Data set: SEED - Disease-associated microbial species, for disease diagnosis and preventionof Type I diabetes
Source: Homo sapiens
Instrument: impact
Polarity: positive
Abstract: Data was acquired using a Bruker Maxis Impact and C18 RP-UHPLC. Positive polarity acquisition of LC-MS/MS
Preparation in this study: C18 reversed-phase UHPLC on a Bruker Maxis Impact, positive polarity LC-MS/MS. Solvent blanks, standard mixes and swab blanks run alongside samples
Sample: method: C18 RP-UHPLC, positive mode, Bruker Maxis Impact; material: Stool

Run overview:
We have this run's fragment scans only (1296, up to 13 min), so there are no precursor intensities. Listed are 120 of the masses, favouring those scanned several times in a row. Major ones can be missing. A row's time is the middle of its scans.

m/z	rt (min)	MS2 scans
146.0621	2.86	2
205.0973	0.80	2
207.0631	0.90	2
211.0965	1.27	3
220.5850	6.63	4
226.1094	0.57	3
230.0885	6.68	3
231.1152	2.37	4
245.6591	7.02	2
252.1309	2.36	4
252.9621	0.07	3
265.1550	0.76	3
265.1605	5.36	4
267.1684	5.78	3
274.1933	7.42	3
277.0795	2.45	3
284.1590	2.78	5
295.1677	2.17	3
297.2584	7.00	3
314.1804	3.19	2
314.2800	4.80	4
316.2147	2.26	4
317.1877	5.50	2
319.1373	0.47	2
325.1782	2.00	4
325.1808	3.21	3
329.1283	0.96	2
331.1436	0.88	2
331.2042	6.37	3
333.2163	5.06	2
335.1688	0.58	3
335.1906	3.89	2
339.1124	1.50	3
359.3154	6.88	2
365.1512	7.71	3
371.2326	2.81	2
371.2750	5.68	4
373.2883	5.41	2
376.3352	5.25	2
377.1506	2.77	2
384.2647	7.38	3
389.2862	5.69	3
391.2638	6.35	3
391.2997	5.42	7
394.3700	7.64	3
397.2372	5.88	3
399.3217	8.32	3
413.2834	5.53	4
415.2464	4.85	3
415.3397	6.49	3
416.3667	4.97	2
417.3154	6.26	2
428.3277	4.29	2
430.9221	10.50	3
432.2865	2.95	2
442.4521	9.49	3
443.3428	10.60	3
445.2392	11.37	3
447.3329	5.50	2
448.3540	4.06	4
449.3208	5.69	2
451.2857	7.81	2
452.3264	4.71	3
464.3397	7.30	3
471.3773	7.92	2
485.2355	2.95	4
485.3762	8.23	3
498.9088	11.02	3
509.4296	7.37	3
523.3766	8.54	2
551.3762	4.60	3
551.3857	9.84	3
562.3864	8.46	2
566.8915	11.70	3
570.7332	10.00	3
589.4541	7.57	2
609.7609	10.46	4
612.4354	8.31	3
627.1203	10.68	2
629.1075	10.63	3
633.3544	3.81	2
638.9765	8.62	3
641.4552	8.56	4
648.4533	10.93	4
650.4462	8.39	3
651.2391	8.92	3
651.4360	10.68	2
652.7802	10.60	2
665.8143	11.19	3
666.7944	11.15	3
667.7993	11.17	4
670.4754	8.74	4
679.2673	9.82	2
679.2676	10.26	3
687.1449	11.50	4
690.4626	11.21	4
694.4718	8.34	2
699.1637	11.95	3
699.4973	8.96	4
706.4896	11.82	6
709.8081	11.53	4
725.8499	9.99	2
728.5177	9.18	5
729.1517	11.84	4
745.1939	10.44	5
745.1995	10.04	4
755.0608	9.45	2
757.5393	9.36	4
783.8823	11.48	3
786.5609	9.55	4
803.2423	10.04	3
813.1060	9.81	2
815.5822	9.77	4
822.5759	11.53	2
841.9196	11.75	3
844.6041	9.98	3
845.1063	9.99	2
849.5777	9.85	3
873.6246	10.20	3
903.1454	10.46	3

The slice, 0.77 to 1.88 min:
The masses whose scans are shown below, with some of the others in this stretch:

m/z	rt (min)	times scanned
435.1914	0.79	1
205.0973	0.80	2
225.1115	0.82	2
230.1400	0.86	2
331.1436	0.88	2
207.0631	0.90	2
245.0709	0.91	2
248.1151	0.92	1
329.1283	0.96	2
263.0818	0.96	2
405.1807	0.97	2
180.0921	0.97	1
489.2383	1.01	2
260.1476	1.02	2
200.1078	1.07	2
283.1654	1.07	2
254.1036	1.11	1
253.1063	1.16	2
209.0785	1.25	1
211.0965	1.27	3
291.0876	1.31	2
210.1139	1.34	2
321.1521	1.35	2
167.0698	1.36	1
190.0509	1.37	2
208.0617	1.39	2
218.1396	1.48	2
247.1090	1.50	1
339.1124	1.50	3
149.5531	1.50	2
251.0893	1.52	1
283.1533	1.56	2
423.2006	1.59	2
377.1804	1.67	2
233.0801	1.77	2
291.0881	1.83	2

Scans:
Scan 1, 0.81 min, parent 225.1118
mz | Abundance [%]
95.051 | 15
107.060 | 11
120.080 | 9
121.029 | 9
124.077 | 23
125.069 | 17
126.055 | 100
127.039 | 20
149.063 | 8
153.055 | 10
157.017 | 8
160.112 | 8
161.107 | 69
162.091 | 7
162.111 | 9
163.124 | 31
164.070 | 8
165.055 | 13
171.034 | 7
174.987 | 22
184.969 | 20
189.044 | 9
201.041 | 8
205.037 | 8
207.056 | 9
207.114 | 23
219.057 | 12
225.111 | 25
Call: By mass alone: 95.051 C6H7O+. Formula: undetermined. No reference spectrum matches.

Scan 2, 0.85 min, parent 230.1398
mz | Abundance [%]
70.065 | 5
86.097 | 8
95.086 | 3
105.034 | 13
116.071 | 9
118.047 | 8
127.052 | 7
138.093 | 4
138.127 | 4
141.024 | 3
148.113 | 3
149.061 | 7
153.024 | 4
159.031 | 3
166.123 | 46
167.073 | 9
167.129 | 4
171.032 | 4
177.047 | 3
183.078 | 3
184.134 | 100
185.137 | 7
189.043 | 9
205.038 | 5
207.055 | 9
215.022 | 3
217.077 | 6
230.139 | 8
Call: Ion C11H20NO4+, likely [M+H]+ of C11H19NO4; structure open. Class: Carboxylic acids and derivatives.
Assigned peaks: 70.065 C4H8N+; 86.097 C5H12N+; 105.034 C7H5O+; 116.071 C5H10NO2+; 149.061 C9H9O2+; 166.123 C10H16NO+; 184.134 C10H18NO2+; 230.139 C11H20NO4+ (precursor)

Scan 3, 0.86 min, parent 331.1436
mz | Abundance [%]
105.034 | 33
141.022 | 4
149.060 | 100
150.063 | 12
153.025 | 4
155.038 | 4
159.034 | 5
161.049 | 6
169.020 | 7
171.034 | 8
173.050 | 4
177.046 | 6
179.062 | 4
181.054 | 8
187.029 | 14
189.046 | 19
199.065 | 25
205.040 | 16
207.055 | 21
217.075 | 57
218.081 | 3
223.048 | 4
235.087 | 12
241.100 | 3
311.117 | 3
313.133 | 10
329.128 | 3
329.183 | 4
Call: Likely calcium adduct ion: CaC14H27O6+.

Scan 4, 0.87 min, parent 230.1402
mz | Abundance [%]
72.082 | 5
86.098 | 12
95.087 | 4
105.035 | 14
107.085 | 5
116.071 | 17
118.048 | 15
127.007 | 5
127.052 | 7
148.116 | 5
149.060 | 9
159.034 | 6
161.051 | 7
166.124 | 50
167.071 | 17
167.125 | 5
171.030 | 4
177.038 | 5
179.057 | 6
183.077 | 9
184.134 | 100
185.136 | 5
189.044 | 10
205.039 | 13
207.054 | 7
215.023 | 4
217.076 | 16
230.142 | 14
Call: Ion formula probably C11H20NO4+.
Assigned peaks: 72.082 C4H10N+; 86.098 C5H12N+; 105.035 C7H5O+; 107.085 C8H11+; 116.071 C5H10NO2+; 149.060 C9H9O2+; 166.124 C10H16NO+; 167.071 C9H11O3+; 184.134 C10H18NO2+; 230.142 C11H20NO4+ (precursor)

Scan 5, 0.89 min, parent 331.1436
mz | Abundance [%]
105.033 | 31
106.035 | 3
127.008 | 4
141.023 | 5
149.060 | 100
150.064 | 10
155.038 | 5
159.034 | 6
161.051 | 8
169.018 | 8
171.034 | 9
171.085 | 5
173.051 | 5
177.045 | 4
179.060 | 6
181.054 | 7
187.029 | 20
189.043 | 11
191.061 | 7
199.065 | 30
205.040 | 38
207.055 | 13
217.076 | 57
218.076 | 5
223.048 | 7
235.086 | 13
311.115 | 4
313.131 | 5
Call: Likely calcium adduct ion: CaC14H27O6+.

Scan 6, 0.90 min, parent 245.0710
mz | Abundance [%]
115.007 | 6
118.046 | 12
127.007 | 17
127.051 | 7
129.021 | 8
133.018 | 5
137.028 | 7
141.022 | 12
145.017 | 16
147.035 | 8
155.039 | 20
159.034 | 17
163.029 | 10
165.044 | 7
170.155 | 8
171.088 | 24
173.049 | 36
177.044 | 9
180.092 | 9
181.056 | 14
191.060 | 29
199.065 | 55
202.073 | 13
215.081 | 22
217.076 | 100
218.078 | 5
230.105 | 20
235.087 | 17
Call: Neutral losses: CO to 217.076, CH2O2 to 199.065. Formula candidates: C13H10FN2O2+, score 0.52; C8H13N4O3S+, score 0.33; C7H19O5P2+, score 0.14. Top candidate: [M+H]+ of C13H9FN2O2. Assuming C13H10FN2O2+: fragment formulas: 217.076 C12H10FN2O+, 199.065 C12H8FN2+, 159.034 C9H4FN2+, 147.035 C8H4FN2+, 127.051 C5H7N2O2+. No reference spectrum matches.

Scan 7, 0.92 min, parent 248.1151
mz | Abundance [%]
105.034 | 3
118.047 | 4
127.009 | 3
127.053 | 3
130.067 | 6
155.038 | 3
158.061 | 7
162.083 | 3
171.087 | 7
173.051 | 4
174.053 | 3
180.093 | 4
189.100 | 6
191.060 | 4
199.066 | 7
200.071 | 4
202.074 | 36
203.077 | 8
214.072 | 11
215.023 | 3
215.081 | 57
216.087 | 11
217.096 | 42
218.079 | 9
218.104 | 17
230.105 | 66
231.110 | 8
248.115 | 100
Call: Ion formula probably C11H14N5O2+. This scan alone may not settle the call.
Assigned peaks: 105.034 C7H5O+; 171.087 C6H11N4O2+; 202.074 C9H8N5O+; 214.072 C10H8N5O+; 218.104 C10H12N5O+; 230.105 C11H12N5O+; 248.115 C11H14N5O2+ (precursor)
Possible structures for C11H13N5O2 [M+H]+ (probability): 0.11 CC(CO)c1cn2c3nc[nH]c3c(=O)n(C)c2n1 (in silico); 0.89 something else

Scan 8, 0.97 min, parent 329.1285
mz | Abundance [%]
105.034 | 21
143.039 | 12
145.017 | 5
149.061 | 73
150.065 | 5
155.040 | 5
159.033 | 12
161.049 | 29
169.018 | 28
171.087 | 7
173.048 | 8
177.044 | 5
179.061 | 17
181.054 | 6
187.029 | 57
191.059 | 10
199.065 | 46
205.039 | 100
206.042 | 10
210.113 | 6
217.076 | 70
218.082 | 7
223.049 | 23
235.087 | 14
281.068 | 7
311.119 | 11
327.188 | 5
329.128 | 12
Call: Likely metal adduct ion.

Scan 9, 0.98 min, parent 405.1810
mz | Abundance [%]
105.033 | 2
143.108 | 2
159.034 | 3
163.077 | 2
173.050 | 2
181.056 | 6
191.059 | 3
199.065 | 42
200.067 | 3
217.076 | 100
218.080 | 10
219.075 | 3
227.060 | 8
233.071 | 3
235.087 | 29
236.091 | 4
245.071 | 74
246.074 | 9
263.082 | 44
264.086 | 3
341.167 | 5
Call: Formula candidates: C16H29N4O6S+, score 0.09. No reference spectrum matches.

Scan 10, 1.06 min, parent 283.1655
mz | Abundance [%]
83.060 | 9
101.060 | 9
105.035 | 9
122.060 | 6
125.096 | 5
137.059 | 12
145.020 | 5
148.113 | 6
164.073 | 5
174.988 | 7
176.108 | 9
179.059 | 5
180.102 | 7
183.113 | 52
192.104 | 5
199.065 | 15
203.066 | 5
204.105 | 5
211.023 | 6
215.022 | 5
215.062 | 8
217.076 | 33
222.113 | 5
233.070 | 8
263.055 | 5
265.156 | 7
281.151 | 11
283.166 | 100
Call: Neutral losses: H2O to 265.156. Formula: undetermined. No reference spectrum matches.

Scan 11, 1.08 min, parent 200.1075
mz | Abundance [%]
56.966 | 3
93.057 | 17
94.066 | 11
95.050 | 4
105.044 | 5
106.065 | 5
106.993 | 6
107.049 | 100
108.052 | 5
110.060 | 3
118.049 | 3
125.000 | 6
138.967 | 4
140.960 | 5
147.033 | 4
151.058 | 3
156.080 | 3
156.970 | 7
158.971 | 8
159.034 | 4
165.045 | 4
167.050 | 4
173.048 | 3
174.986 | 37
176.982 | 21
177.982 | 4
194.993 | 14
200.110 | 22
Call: Ion C13H14NO+, likely [M+H]+ of C13H13NO; structure open.
Assigned peaks: 94.066 C6H8N+; 106.065 C7H8N+; 107.049 C7H7O+
Possible structures for C13H13NO [M+H]+ (probability): 0.15 4-(2-pyridin-2-ylethyl)phenol, Oc1ccc(CCc2ccccn2)cc1; 0.85 something else

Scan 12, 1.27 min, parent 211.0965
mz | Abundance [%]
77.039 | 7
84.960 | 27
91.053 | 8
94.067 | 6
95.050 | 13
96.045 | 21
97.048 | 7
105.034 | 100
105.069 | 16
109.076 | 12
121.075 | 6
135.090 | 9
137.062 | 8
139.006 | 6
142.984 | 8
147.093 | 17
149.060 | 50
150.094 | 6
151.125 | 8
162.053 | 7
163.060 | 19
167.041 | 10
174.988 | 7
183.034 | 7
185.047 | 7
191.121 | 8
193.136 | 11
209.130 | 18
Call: Ion C11H15O4+, likely [M+H]+ of C11H14O4; structure open.
Assigned peaks: 77.039 C6H5+; 91.053 C7H7+; 95.050 C6H7O+; 105.034 C7H5O+; 105.069 C8H9+; 149.060 C9H9O2+
Possible structures for C11H14O4 [M+H]+ (probability): 0.32 2-(2-Hydroxyethoxy)ethyl benzoate, O=C(OCCOCCO)c1ccccc1; 0.30 2-(methoxymethoxy)ethyl benzoate, COCOCCOC(=O)c1ccccc1; 0.03 2-(1-hydroxyethoxy)ethyl benzoate, CC(O)OCCOC(=O)c1ccccc1; 0.35 something else

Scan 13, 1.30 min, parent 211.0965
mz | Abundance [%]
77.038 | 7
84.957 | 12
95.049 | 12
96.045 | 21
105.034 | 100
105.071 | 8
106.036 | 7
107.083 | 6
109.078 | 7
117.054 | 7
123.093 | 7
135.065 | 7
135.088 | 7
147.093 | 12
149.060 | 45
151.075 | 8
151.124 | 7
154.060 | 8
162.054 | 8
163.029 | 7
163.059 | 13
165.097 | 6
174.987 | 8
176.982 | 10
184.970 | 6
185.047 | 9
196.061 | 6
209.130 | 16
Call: Ion C11H15O4+, likely [M+H]+ of C11H14O4; structure open.
Assigned peaks: 77.038 C6H5+; 95.049 C6H7O+; 105.034 C7H5O+; 105.071 C8H9+; 117.054 C5H9O3+; 135.065 C5H11O4+; 149.060 C9H9O2+; 151.075 C9H11O2+
Possible structures for C11H14O4 [M+H]+ (probability): 0.32 2-(2-Hydroxyethoxy)ethyl benzoate, O=C(OCCOCCO)c1ccccc1; 0.28 2-(methoxymethoxy)ethyl benzoate, COCOCCOC(=O)c1ccccc1; 0.03 (2-hydroxy-3-methoxypropyl) benzoate, COCC(O)COC(=O)c1ccccc1; 0.37 something else

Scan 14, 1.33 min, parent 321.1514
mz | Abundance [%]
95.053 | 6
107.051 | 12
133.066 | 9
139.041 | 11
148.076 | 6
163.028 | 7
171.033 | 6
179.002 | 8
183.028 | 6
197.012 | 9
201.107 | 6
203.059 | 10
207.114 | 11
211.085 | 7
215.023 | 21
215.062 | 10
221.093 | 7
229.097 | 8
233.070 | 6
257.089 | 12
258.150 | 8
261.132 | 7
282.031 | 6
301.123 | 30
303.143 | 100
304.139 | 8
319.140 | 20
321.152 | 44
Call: Neutral losses: H2O to 303.143. Formula: undetermined. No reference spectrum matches.

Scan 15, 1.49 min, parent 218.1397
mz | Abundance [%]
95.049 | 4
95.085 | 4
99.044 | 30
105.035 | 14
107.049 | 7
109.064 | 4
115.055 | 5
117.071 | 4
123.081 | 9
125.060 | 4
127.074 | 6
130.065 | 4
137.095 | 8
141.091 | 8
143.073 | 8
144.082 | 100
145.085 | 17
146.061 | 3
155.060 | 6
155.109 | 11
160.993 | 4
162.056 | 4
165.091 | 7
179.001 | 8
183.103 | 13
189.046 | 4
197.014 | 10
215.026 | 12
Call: Ion formula C10H20NO4+; adduct and structure open.

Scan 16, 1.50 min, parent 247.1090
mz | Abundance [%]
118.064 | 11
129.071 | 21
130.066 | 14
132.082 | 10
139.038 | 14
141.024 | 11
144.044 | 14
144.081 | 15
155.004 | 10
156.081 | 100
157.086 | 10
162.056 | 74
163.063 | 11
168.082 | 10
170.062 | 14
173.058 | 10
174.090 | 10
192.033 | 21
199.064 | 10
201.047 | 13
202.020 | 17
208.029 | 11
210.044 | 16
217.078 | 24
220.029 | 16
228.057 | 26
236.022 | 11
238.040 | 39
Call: Ion C13H15N2O3+, likely [M+H]+ of C13H14N2O3; structure open.
Assigned peaks: 118.064 C8H8N+; 129.071 C10H9+; 130.066 C9H8N+; 132.082 C9H10N+; 139.038 C7H7O3+; 144.044 C9H6NO+; 144.081 C10H10N+; 156.081 C11H10N+; 162.056 C9H8NO2+; 168.082 C12H10N+; 173.058 C11H9O2+; 174.090 C11H12NO+
Possible structures for C13H14N2O3 [M+H]+ (probability): 0.07 O=C(O)C1Cc2c([nH]c3ccccc23)C(CO)N1; 0.04 NC1CCc2cccc3c2N(C1=O)C(C(=O)O)C3; 0.89 something else

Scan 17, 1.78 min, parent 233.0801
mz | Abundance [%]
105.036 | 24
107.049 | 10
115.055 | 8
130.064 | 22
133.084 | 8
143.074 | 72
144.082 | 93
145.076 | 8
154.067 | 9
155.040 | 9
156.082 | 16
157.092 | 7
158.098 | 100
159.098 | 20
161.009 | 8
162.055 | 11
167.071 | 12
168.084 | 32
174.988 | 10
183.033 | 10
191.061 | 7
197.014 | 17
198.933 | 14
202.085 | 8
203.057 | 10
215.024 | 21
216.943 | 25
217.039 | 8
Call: Ion formula C11H14NaO4+; adduct and structure open. Another ion of the same compound would help confirm this. Much of the strong signal is not assigned to this ion.

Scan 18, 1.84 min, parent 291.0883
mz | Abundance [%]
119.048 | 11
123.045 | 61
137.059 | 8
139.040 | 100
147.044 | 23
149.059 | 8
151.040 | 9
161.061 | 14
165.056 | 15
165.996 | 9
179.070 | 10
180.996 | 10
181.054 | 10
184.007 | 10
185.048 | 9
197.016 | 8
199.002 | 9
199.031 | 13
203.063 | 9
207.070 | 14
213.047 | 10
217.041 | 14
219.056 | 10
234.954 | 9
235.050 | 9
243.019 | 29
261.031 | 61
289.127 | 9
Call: Tentatively epicatechin, Oc1cc(O)c2c(c1)OC(c1ccc(O)c(O)c1)C(O)C2 or a related isomer (C15H14O6, [M+H]+). Class: Flavonoids.
Assigned peaks: 119.048 C8H7O+; 123.045 C7H7O2+; 137.059 C8H9O2+; 139.040 C7H7O3+; 147.044 C9H7O2+; 149.059 C9H9O2+; 151.040 C8H7O3+; 161.061 C10H9O2+; 165.056 C9H9O3+; 179.070 C10H11O3+
Possible structures for C15H14O6 [M+H]+ (probability): 0.36 epicatechin, Oc1cc(O)c2c(c1)OC(c1ccc(O)c(O)c1)C(O)C2; 0.05 3`,4,4`,5,7-Pentahydroxyflavan, Oc1cc(O)c2c(c1)OC(c1ccc(O)c(O)c1)CC2O; 0.59 something else

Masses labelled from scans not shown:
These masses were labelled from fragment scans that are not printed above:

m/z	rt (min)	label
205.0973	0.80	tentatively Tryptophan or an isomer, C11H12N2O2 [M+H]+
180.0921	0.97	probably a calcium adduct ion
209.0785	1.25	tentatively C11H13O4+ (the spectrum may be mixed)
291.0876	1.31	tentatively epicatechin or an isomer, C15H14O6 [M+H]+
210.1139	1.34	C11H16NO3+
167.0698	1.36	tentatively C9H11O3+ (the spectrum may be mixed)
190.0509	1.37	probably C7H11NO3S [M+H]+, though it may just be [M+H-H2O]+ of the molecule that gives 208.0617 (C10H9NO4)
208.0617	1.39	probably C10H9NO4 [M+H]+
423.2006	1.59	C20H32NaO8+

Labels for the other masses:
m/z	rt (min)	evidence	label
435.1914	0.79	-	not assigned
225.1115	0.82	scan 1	not assigned
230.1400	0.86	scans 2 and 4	probably C11H19NO4 [M+H]+
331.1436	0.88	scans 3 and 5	probably a calcium adduct ion
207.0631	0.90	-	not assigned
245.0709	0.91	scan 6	not assigned
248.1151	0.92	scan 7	tentatively C11H14N5O2+
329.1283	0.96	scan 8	probably a metal adduct ion
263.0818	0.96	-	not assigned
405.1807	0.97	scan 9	not assigned
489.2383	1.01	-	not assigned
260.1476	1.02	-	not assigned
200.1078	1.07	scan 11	probably C13H13NO [M+H]+
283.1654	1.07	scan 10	not assigned
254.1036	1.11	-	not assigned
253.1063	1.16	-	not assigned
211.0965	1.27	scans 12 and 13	probably C11H14O4 [M+H]+
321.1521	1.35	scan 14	not assigned
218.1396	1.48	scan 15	probably C10H20NO4+
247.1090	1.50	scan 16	probably C13H14N2O3 [M+H]+
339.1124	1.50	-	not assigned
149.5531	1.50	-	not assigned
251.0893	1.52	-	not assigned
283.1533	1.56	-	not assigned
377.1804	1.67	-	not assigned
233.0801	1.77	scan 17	probably C11H14NaO4+ (the spectrum may be mixed)
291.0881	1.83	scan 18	tentatively epicatechin or an isomer, C15H14O6 [M+H]+